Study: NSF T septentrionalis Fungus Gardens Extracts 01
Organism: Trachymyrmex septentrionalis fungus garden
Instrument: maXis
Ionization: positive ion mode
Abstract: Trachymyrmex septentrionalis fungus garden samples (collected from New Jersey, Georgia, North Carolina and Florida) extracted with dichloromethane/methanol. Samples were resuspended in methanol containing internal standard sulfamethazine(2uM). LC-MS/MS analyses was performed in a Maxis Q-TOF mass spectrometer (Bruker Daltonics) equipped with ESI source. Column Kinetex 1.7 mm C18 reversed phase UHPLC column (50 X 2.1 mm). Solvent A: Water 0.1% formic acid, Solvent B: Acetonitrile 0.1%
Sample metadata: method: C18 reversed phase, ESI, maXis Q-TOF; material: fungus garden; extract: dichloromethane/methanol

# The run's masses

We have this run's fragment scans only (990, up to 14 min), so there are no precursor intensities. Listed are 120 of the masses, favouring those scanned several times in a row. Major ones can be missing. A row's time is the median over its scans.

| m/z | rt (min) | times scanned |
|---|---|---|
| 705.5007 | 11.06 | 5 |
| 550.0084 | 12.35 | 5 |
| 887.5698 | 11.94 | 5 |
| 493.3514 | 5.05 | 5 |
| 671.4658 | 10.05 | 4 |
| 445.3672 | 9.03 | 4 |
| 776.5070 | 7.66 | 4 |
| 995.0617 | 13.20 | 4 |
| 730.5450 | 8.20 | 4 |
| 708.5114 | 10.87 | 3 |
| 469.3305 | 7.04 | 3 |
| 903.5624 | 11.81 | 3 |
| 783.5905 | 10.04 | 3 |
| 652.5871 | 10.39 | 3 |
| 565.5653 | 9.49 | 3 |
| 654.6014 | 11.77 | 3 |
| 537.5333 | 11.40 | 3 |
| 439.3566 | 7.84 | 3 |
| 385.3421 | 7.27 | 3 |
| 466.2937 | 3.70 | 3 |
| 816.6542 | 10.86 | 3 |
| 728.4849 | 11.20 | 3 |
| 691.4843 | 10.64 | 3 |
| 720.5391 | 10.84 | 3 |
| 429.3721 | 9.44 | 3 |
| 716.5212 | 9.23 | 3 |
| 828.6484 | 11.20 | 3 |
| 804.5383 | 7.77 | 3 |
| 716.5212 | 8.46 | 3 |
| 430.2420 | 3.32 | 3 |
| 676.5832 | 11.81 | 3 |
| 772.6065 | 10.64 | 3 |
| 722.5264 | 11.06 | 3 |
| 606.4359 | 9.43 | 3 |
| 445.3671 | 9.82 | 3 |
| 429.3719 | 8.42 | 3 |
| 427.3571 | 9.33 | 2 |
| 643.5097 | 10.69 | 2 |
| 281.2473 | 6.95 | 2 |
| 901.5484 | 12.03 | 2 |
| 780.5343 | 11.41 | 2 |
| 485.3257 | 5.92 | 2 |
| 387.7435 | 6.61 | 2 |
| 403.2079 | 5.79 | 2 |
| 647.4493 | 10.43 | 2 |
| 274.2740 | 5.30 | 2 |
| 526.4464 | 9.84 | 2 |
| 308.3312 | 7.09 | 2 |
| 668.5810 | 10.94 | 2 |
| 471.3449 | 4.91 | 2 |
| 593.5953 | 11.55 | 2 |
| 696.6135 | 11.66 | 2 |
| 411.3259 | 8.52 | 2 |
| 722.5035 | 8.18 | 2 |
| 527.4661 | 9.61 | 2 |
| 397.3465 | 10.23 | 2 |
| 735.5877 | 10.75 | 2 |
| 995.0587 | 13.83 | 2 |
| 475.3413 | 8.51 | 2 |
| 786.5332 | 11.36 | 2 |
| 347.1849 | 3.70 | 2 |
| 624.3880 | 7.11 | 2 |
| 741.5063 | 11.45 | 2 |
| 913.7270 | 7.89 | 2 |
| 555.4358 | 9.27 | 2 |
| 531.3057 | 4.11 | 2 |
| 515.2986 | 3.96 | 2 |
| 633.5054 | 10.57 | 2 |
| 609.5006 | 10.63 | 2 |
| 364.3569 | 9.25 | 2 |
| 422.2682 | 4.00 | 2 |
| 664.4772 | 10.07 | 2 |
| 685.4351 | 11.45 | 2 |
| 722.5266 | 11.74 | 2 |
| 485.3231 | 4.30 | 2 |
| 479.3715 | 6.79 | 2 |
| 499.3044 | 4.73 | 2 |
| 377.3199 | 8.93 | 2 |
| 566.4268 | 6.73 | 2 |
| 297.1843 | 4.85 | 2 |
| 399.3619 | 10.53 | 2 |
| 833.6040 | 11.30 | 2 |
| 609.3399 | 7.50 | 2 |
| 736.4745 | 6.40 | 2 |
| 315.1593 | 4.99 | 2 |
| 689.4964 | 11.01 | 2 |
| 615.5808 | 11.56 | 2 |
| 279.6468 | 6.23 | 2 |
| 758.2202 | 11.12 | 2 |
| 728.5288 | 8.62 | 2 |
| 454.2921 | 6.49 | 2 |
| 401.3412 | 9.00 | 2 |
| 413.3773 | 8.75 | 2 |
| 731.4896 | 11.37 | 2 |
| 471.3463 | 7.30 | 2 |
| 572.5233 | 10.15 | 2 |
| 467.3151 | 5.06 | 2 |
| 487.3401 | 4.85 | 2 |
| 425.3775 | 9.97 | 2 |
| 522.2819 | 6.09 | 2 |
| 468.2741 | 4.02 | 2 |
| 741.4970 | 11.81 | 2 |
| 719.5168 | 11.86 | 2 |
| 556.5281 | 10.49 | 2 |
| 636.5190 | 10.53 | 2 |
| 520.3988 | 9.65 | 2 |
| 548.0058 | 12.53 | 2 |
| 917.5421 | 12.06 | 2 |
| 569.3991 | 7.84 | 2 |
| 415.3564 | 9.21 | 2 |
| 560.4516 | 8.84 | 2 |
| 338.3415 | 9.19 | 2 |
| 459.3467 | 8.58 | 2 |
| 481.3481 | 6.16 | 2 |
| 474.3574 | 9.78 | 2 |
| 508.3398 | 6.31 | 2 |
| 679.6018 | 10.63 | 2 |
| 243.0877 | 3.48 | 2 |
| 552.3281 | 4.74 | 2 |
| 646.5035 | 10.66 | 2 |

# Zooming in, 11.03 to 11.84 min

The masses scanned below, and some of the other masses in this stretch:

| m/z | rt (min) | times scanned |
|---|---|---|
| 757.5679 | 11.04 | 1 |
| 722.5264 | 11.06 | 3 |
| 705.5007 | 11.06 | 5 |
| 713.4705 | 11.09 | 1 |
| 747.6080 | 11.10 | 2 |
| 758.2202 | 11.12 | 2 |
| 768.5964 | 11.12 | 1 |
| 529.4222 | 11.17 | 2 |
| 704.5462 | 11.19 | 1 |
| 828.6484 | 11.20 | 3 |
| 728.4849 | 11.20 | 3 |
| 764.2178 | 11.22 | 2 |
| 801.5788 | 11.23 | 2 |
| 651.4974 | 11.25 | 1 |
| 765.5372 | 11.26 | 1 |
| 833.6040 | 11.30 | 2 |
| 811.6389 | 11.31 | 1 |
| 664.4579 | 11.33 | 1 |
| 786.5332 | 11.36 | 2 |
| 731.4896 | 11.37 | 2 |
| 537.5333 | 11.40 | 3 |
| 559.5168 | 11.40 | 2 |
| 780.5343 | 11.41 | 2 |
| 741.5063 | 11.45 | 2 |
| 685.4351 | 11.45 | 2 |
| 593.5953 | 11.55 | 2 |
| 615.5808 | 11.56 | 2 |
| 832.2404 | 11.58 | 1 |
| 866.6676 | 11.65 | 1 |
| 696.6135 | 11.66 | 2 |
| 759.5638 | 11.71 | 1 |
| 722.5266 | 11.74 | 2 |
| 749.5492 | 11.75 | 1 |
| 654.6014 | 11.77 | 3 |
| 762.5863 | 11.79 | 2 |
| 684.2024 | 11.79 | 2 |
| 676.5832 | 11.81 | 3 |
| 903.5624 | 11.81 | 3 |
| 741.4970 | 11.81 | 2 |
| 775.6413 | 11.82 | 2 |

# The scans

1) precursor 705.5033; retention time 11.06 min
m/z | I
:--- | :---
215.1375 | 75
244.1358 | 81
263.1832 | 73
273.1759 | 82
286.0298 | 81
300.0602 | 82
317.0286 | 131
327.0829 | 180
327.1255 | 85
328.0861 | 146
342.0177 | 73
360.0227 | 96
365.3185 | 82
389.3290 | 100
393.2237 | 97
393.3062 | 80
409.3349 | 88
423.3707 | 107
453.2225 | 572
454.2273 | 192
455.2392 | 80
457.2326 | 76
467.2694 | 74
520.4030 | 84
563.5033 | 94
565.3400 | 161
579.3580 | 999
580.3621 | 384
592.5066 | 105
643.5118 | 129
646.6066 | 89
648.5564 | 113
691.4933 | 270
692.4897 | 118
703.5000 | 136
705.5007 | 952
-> Tentative composition C45H70O4P+. A better scan would help confirm this.

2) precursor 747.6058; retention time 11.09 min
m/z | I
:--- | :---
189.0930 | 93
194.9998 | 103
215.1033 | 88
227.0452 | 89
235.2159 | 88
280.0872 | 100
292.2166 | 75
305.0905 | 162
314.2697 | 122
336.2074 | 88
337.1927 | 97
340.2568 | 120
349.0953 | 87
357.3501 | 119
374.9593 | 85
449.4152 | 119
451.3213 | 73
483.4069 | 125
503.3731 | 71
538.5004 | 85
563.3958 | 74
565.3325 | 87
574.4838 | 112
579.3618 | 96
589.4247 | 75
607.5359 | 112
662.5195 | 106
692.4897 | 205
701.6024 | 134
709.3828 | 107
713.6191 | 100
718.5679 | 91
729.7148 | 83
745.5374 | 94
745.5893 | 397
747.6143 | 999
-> Mass differences fit H2S to 713.6191, CH2O2 to 701.6024. No formula scored well. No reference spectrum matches.

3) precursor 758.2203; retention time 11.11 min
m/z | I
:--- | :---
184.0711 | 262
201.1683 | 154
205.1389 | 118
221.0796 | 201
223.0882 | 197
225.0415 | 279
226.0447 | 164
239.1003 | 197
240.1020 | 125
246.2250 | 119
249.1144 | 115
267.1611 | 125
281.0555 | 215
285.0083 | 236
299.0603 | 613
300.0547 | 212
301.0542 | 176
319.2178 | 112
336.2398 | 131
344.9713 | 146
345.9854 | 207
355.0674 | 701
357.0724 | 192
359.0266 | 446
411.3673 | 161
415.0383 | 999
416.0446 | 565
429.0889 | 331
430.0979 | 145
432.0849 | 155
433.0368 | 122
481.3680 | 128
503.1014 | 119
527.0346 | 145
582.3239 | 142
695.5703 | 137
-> Likely siloxane background ion. A better scan would help confirm this.

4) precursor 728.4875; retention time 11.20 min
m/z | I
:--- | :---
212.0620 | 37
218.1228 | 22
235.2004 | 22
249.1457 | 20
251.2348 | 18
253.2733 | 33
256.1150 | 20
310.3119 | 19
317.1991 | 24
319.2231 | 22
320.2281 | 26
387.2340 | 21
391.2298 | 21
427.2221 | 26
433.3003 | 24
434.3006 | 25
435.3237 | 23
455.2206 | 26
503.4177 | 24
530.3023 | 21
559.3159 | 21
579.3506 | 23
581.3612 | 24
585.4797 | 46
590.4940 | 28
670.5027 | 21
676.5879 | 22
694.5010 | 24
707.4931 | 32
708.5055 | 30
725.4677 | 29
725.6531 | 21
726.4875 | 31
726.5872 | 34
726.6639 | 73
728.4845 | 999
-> Mass differences fit H2S to 694.5010. No formula scored well. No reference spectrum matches.

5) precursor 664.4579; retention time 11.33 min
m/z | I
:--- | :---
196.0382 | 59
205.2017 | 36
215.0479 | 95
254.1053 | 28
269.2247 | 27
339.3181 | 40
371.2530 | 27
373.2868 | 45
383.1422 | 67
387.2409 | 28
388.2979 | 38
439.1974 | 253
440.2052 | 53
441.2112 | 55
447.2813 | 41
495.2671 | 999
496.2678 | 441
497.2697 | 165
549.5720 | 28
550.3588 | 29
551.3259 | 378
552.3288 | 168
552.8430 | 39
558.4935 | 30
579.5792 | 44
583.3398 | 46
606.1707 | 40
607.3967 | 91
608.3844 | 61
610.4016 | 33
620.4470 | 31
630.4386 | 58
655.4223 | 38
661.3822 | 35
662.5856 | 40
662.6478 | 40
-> C42H64O4P+; most likely C42H63O4P as [M+H]+. No structure assigned. What was isolated is the M+1 isotope of that ion.

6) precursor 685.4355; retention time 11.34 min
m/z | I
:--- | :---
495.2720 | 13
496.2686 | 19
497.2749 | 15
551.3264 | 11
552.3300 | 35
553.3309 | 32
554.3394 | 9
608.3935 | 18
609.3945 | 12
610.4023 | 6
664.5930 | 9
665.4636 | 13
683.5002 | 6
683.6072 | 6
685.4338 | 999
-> Tentative composition C42H63NaO4P+. This ion alone may not settle the call.

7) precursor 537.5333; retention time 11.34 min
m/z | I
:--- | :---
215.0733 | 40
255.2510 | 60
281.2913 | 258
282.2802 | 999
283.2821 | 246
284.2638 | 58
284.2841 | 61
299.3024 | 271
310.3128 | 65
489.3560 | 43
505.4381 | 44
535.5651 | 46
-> C34H69N2O2+; most likely C34H68N2O2 as [M+H]+. No structure assigned. A better scan would help confirm this.
Possible structures for C34H68N2O2 [M+H]+ (probability):
N-[2-(hexadecanoylamino)ethyl]hexadecanamide, CCCCCCCCCCCCCCCC(=O)NCCNC(=O)CCCCCCCCCCCCCCC: 0.45
something else: 0.55
Peak formulas, by exact mass:
m/z 282.2802 C18H36NO+

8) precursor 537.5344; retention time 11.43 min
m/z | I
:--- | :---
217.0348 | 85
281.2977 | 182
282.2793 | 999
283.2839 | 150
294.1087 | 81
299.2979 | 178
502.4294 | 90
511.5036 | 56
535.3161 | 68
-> [M+H]+ of C34H68N2O2; a weak lead is N-[2-(hexadecanoylamino)ethyl]hexadecanamide, CCCCCCCCCCCCCCCC(=O)NCCNC(=O)CCCCCCCCCCCCCCC or something close to it. Class: Fatty Acyls. A better scan would help confirm this.
Peak formulas, by exact mass:
m/z 282.2793 C18H36NO+

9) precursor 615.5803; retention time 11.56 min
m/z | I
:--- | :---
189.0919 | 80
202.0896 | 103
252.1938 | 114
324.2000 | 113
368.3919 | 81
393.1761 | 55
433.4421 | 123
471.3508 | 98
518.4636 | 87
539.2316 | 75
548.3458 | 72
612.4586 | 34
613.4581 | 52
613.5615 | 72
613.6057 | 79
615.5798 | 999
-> Ion formula C38H76N2NaO2+; adduct and structure open. This ion alone may not settle the call.

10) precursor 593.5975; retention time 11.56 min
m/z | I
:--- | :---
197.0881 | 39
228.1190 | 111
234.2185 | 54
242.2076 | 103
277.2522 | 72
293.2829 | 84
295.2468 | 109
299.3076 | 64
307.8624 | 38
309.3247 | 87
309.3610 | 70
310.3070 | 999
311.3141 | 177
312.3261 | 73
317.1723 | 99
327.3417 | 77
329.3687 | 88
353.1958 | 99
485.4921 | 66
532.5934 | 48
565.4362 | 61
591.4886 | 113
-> Tentative composition C38H77N2O2+. Some main peaks are unassigned, so the spectrum may be mixed.

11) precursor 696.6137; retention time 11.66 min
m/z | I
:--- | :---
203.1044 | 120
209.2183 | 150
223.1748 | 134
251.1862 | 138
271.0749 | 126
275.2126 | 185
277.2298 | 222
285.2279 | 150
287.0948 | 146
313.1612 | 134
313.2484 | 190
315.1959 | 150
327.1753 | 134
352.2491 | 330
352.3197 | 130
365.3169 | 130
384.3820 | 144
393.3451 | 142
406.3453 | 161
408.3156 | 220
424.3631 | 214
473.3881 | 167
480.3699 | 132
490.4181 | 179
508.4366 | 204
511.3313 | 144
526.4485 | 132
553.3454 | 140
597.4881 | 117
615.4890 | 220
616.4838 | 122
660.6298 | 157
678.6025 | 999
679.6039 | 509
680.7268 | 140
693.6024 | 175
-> Ion formula C42H82NO6+; adduct and structure open.

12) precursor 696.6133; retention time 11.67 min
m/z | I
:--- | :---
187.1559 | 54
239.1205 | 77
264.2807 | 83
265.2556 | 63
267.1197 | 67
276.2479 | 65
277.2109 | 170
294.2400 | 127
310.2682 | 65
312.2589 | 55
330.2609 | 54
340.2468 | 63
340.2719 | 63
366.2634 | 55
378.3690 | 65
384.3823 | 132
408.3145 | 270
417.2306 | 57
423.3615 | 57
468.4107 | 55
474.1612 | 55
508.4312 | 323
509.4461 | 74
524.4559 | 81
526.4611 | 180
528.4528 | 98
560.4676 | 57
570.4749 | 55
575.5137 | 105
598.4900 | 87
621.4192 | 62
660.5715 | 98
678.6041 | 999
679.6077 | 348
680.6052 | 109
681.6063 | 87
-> Tentative composition C42H82NO6+.
Peak formulas, by exact mass:
m/z 340.2468 C19H34NO4+
m/z 366.2634 C21H36NO4+
m/z 384.3823 C24H50NO2+
m/z 570.4749 C33H64NO6+ (loss of C9H18)
m/z 678.6041 C42H80NO5+ (loss of H2O)

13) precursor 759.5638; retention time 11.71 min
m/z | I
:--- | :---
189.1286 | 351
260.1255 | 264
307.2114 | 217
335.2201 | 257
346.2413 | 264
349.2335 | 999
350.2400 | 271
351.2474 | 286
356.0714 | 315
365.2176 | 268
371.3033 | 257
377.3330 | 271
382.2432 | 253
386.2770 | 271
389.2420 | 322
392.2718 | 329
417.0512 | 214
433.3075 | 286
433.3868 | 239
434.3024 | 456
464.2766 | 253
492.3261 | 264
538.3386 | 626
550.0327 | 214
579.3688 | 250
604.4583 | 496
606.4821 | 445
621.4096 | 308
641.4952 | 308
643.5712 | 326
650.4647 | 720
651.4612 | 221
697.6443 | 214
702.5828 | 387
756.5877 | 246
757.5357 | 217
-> Tentative composition C41H80N2O8P+. This ion alone may not settle the call.

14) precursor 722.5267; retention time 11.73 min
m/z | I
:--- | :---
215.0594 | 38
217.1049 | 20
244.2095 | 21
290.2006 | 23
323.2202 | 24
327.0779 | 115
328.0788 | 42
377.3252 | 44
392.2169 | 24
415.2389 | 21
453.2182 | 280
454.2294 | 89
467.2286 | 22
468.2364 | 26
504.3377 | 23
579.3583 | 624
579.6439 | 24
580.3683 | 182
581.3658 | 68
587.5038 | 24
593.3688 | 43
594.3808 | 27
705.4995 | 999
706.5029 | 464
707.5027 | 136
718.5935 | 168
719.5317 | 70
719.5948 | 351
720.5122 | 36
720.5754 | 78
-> Mass differences fit NH3 to 705.4995. Tentative formulas, best first: C47H68N3O3+ 0.33. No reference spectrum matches.

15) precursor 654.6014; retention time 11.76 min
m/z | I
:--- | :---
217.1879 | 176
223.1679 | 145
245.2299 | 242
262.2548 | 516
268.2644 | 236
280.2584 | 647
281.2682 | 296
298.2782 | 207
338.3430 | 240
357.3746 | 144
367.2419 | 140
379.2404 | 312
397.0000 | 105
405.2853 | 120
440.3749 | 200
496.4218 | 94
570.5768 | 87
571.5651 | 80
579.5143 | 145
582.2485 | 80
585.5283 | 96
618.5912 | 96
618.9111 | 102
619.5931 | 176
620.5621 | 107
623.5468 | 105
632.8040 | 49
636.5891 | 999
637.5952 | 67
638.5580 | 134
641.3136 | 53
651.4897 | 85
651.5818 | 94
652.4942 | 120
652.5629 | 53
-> A weak lead: Cer 40:1;O4, C40H79NO5, [M+H]+.

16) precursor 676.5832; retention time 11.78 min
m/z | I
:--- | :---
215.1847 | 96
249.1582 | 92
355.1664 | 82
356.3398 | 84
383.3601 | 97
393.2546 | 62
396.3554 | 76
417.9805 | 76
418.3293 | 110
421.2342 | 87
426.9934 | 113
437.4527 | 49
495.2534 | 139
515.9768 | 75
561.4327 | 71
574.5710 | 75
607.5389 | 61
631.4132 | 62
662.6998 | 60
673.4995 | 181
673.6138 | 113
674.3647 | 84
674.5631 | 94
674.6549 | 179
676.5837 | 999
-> Elutes with scan 15, and together they fit one molecule, C40H79NO5, as [M+H]+ there and [M+Na]+ here. That would make the ion C40H79NNaO5+.

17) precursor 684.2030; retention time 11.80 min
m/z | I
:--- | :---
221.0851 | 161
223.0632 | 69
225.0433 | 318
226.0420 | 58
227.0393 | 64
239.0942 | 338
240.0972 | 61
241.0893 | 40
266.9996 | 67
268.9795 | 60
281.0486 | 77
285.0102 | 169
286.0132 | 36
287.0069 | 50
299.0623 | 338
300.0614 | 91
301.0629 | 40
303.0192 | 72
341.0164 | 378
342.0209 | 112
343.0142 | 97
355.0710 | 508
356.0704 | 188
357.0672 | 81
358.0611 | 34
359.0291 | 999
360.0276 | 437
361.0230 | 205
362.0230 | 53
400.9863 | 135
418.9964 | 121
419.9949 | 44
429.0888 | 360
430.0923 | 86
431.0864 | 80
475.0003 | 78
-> Likely siloxane background ion.

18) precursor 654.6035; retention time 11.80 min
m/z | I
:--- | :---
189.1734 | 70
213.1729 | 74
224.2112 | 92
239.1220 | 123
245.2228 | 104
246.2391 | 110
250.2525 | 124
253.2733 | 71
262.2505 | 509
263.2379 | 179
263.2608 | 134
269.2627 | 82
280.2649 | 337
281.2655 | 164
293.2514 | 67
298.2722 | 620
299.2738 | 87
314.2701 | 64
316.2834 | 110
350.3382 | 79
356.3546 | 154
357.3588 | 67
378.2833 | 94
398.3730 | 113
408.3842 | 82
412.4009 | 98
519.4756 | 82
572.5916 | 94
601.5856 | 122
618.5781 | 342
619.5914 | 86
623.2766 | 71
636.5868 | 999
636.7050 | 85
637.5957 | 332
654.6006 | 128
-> Tentative composition C40H80NO5+. A better scan would help confirm this.

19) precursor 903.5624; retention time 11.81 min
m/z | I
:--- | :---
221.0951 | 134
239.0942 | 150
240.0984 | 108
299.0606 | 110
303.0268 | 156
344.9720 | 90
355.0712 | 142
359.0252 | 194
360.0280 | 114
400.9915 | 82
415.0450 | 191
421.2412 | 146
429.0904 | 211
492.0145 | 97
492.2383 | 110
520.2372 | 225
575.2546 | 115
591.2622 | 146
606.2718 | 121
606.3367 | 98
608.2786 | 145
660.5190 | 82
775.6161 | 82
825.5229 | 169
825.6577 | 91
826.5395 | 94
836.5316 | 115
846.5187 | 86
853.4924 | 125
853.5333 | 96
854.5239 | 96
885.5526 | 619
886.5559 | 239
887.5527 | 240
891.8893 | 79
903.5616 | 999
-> Ion formula C55H75N4O7+; adduct and structure open. A better scan would help confirm this.
Peak formulas, by exact mass:
m/z 221.0951 C16H13O+
m/z 239.0942 C15H13NO2+•
m/z 240.0984 C10H14N3O4+
m/z 355.0712 C21H11N2O4+
m/z 421.2412 C30H31NO+•
m/z 492.2383 C29H34NO6+
m/z 520.2372 C33H32N2O4+•
m/z 575.2546 C36H35N2O5+
m/z 591.2622 C35H35N4O5+
m/z 606.2718 C37H38N2O6+•
m/z 608.2786 C38H40O7+•
m/z 825.5229 C54H69N2O5+ (loss of CH6N2O2)
m/z 846.5187 C53H70N2O7+•
m/z 885.5526 C55H73N4O6+ (loss of H2O)
m/z 903.5616 precursor

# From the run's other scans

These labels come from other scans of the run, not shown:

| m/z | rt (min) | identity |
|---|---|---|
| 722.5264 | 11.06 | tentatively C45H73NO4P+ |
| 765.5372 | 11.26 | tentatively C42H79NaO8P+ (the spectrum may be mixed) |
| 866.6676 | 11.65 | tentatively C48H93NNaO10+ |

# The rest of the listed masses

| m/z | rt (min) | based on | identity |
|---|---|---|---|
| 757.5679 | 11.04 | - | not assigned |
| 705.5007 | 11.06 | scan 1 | tentatively C45H70O4P+ |
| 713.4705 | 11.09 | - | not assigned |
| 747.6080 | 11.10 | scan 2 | not assigned |
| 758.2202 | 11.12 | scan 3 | probably a siloxane background ion |
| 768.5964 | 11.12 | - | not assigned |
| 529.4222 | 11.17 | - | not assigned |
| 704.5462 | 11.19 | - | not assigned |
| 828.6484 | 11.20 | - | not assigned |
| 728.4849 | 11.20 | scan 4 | not assigned |
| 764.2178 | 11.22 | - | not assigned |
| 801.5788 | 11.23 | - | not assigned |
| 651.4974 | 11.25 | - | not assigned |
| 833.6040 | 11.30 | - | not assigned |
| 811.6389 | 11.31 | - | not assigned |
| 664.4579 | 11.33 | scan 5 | perhaps an isotope peak of C42H64O4P+ |
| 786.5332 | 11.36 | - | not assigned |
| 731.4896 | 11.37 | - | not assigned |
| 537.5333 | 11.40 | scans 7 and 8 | tentatively N-[2-(hexadecanoylamino)ethyl]hexadecanamide or an isomer, C34H68N2O2 [M+H]+, usually a lab contaminant |
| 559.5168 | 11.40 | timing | probably [M+Na]+ of the molecule that gives 537.5333 (tentatively N-[2-(hexadecanoylamino)ethyl]hexadecanamide or an isomer), usually a lab contaminant |
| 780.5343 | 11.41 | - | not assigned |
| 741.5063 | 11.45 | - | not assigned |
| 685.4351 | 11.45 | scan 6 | tentatively C42H63NaO4P+ |
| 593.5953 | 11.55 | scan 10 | tentatively C38H77N2O2+ (the spectrum may be mixed) |
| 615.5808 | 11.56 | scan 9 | probably C38H76N2NaO2+ |
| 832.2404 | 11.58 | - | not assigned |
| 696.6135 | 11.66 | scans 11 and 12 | probably C42H82NO6+ |
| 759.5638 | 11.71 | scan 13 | tentatively C41H80N2O8P+ |
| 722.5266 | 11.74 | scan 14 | not assigned |
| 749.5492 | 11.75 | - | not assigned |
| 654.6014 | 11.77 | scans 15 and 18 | tentatively Cer 40:1;O4, C40H79NO5 [M+H]+ |
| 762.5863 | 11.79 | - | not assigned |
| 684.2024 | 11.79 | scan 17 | probably a siloxane background ion |
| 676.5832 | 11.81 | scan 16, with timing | probably [M+Na]+ of the molecule that gives 654.6014 (tentatively Cer 40:1;O4) |
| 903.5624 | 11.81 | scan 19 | probably C55H75N4O7+ |
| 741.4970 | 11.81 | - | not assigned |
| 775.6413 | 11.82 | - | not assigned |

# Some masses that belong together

- At 11.40 min, 2 masses probably come from one molecule, tentatively N-[2-(hexadecanoylamino)ethyl]hexadecanamide or an isomer (C34H68N2O2), usually a lab contaminant: 537.5333 [M+H]+ and 559.5168 [M+Na]+.
- At 11.77 min, 2 masses probably come from one molecule, tentatively Cer 40:1;O4 (C40H79NO5): 654.6014 [M+H]+ and 676.5832 [M+Na]+.